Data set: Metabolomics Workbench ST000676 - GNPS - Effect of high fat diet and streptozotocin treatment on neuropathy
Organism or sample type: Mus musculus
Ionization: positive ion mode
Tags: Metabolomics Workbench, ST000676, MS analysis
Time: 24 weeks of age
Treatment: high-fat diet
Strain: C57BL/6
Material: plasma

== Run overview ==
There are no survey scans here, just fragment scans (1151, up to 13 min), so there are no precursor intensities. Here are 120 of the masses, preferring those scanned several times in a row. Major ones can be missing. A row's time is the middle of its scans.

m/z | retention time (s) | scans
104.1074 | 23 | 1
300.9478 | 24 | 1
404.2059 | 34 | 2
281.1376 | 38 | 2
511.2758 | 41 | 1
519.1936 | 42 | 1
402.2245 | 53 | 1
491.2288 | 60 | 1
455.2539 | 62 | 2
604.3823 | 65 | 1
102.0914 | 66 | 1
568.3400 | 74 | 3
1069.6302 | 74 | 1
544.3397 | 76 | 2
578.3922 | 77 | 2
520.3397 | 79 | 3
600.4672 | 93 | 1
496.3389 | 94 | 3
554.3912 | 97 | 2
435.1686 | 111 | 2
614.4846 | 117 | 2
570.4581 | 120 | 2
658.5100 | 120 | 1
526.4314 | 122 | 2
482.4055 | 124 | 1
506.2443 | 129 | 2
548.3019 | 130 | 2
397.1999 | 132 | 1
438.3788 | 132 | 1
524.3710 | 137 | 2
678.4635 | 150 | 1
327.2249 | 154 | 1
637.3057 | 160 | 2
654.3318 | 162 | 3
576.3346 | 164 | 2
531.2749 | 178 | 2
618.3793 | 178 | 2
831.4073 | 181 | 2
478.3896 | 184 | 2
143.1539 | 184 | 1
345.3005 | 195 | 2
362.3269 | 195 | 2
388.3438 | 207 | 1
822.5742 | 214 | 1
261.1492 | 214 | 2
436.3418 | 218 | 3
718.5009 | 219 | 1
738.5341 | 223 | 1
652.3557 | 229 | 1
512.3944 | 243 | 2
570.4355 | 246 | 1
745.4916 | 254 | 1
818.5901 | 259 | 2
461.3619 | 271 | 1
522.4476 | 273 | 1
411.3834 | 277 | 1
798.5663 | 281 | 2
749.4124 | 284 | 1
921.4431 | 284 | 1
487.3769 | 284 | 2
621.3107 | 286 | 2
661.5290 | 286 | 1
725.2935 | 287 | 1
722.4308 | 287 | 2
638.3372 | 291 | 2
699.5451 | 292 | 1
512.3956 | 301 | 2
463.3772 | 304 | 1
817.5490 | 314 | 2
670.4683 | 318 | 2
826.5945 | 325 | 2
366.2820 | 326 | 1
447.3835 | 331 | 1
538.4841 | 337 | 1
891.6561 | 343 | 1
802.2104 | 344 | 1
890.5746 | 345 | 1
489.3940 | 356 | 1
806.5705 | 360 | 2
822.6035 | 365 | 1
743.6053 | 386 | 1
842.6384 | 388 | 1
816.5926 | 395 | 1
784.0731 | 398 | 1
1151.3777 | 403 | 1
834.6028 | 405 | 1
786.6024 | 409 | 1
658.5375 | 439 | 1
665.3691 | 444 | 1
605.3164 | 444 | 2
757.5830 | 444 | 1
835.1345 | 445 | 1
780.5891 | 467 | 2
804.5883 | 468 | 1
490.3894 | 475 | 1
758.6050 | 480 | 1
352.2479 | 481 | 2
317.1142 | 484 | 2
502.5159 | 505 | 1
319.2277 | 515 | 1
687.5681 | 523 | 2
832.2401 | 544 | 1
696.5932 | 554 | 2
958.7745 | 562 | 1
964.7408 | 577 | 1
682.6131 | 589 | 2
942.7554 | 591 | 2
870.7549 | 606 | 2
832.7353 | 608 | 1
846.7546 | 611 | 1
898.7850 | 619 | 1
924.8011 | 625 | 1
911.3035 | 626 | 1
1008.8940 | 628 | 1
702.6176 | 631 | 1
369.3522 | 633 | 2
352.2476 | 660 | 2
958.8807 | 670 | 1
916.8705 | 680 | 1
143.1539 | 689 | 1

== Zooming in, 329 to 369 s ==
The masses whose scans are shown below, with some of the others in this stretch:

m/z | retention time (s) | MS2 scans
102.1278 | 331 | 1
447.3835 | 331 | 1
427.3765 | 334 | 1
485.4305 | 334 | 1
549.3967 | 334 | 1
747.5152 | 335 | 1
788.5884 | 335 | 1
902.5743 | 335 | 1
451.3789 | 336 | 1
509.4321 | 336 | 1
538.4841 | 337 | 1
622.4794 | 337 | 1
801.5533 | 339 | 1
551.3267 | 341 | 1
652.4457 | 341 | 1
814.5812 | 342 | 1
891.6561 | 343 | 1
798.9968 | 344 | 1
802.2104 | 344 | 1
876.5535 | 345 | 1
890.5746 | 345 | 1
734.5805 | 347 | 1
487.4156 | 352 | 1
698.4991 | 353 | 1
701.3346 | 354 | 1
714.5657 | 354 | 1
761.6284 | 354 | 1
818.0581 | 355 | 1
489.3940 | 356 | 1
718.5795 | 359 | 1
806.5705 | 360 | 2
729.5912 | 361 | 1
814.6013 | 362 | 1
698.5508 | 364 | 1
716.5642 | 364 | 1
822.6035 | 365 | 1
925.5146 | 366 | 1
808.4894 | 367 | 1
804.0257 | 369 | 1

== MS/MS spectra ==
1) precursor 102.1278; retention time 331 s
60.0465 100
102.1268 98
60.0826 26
Best ion formula, uncertain: C6H16N+.

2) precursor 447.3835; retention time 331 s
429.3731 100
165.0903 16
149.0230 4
Tentatively Tocopherylquinone, CC1=C(C)C(=O)C(CCC(C)(O)CCCC(C)CCCC(C)CCCC(C)C)=C(C)C1=O or a related isomer (C29H50O3, [M+H]+). Confidence 0.57.

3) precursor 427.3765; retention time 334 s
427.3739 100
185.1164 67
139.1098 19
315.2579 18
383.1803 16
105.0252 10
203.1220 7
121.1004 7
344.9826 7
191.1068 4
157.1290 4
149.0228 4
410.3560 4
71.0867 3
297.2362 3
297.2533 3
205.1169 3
Tentative formulas, best first: C26H51O4+, score 0.14. Low-mass fragments fit 121.1004 C9H13+.

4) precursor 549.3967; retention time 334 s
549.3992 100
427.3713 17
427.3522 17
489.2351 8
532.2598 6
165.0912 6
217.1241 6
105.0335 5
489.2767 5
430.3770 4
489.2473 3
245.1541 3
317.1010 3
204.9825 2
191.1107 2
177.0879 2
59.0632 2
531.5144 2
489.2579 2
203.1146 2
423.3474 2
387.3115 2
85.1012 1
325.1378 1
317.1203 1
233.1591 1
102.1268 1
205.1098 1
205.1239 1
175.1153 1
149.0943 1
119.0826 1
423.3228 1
Low-mass fragments fit 102.1268 C6H16N+, 85.1012 C6H13+.

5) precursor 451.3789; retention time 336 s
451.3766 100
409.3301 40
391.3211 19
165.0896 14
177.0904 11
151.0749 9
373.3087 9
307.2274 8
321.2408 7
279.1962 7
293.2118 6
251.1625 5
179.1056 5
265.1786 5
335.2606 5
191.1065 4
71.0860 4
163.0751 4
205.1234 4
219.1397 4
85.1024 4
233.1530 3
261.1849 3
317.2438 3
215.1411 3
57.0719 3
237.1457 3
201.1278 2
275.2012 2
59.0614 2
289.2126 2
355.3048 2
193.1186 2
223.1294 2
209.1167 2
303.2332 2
Tentative formulas, best first: C28H51O4+, score 0.80. If C28H51O4+: assigned ions: 409.3301 C25H45O4+, 391.3211 C25H43O3+, 165.0896 C10H13O2+. Precursor loses C3H6 to 409.3301.

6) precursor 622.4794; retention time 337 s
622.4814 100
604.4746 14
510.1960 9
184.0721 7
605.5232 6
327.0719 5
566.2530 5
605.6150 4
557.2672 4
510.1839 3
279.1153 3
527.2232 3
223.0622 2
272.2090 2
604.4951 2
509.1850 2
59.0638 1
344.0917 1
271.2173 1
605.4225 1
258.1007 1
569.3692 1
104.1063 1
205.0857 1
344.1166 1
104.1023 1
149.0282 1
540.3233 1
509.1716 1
Assigned ions: 205.0857 C12H13O3+, 184.0721 C5H15NO4P+, 104.1063 C5H14NO+. Best ion formula, uncertain: C33H69NO7P+.

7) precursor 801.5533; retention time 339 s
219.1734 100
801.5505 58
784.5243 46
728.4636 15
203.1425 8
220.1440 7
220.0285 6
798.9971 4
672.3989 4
Fragment formulas: 784.5243 C48H70N3O6+, 728.4636 C44H62N3O6+, 219.1734 C15H23O+, 203.1425 C14H19O+. [M+NH4]+ of C48H69N3O6; best candidate, uncertain: Irganox 3114, CC(C)(C)c1cc(Cn2c(=O)n(Cc3cc(C(C)(C)C)c(O)c(C(C)(C)C)c3)c(=O)n(Cc3cc(C(C)(C)C)c(O)c(C(C)(C)C)c3)c2=O)cc(C(C)(C)C)c1O. Confidence 0.66. Likely class: Benzene and substituted derivatives.
Ranked candidates for C48H69N3O6 [M+NH4]+:
  Irganox 3114, CC(C)(C)c1cc(Cn2c(=O)n(Cc3cc(C(C)(C)C)c(O)c(C(C)(C)C)c3)c(=O)n(Cc3cc(C(C)(C)C)c(O)c(C(C)(C)C)c3)c2=O)cc(C(C)(C)C)c1O: 66%
  none of these: 34%

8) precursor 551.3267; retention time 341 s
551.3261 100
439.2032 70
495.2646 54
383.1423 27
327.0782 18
Fragments: 495.2646 C30H40O4P+, 439.2032 C26H32O4P+. [M+H]+ of C34H47O4P; best candidate, uncertain: bis(2,4-ditert-butylphenyl) phenyl phosphate, CC(C)(C)c1ccc(OP(=O)(Oc2ccccc2)Oc2ccc(C(C)(C)C)cc2C(C)(C)C)c(C(C)(C)C)c1. Confidence 0.55.
Ranked candidates for C34H47O4P [M+H]+:
  bis(2,4-ditert-butylphenyl) phenyl phosphate, CC(C)(C)c1ccc(OP(=O)(Oc2ccccc2)Oc2ccc(C(C)(C)C)cc2C(C)(C)C)c(C(C)(C)C)c1: 55%
  none of these: 45%

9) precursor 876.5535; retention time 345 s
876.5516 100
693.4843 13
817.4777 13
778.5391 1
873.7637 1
Likely the lipid PC 42:10 (C50H80NO8P, [M+Na]+). This scan alone may not settle the call. Confidence 0.83.

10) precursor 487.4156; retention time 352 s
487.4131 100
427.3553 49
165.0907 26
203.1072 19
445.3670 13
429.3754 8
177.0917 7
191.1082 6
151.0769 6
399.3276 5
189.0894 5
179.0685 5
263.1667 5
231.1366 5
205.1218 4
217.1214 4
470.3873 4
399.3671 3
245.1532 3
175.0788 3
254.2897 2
Peaks explained: 427.3553 C29H47O2+, 203.1072 C13H15O2+, 165.0907 C10H13O2+. Best ion formula, uncertain: C32H55O3+. Confidence 0.53.
Ranked candidates for C32H54O3 [M+H]+:
  C=CCOCc1c(O)c(C)c(C)c2c1CCC(C)(CCCC(C)CCCC(C)CCCC(C)C)O2: 8%
  Cc1c(C)c2c(c(C)c1OCC1CO1)CCC(C)(CCCC(C)CCCC(C)CCCC(C)C)O2: 8%
  Cc1c(C)c2c(c(C)c1O)CC(OC1CC1)C(C)(CCCC(C)CCCC(C)CCCC(C)C)O2: 4%
  Cc1c(C)c2c(c(C)c1O)CC(C1(C)CO1)C(C)(CCCC(C)CCCC(C)CCCC(C)C)O2: 3%
  none of these: 77%

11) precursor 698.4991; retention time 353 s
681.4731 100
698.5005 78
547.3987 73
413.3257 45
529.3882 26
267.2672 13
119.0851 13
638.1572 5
Assigned ions: 681.4731 C42H65O7+, 547.3987 C33H55O6+, 529.3882 C33H53O5+, 413.3257 C24H45O5+. Best ion formula, uncertain: C42H68NO7+. Confidence 0.64.
Ranked candidates for C42H64O7 [M+NH4]+:
  CCCCCCCCCCCCCCCCCC(=O)OCC(O)C1OC(c2ccc(C)c(C)c2)OC2COC(c3ccc(C)c(C)c3)OC21: 23%
  none of these: 77%

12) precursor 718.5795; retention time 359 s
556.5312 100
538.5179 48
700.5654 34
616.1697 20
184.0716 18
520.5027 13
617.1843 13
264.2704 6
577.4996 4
A weak lead: HexCer 34:1;O3, C40H77NO9, [M+H]+. What was isolated is the M+2 isotope of that ion. Confidence 0.59.

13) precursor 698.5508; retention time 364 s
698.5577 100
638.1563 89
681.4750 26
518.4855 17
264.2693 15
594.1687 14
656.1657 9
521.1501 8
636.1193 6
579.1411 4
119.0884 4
Best ion formula, uncertain: C40H76NO8+. This scan alone may not settle the call.

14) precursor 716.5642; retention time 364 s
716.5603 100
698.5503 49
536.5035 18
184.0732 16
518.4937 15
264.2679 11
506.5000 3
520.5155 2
Precursor loses H2O to 698.5503, C6H12O6 to 536.5035.

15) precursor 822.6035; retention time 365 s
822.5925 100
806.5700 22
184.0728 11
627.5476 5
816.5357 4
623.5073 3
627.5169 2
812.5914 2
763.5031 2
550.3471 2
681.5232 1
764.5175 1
Fragment formulas: 806.5700 C46H81NO8P+, 681.5232 C40H74O6P+, 550.3471 C27H53NO8P+, 184.0728 C5H15NO4P+. Best ion formula, uncertain: C47H85NO8P+. Confidence 0.69.

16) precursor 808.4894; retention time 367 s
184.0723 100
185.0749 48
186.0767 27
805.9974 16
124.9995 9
Best ion formula, uncertain: C45H72NNaO8P+. This ion alone may not settle the call. Confidence 0.61.

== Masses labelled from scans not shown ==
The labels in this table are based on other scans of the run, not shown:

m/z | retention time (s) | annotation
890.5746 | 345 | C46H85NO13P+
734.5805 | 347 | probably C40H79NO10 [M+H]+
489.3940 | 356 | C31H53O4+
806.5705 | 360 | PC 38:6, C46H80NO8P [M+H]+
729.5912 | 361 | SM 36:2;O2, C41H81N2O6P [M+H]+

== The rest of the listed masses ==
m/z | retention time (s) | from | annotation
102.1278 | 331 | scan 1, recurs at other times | tentatively C6H16N+ (perhaps background, or a peak's tail)
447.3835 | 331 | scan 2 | tentatively Tocopherylquinone or an isomer, C29H50O3 [M+H]+
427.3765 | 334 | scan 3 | not assigned
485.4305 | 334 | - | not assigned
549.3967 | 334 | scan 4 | not assigned
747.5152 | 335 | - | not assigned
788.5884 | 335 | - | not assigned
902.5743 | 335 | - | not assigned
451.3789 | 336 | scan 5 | not assigned
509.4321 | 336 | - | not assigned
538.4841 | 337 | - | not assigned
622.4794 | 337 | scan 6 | tentatively C33H69NO7P+
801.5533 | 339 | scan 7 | tentatively Irganox 3114, C48H69N3O6 [M+NH4]+, usually a lab contaminant
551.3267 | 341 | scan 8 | tentatively bis(2,4-ditert-butylphenyl) phenyl phosphate, C34H47O4P [M+H]+, usually a lab contaminant
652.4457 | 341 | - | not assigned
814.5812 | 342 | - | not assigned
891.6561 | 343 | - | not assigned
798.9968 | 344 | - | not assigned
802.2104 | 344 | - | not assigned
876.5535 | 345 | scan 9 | likely PC 42:10, C50H80NO8P [M+Na]+
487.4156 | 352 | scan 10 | tentatively C32H55O3+
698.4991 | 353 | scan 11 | tentatively C42H68NO7+
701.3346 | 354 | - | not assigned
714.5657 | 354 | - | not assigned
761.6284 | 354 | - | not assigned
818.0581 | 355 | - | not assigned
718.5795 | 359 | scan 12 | perhaps an isotope peak of C40H78NO9+
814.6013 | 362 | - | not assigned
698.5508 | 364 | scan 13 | tentatively C40H76NO8+
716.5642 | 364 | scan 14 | not assigned
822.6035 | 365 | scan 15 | tentatively C47H85NO8P+
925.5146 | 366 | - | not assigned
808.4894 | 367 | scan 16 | tentatively C45H72NNaO8P+
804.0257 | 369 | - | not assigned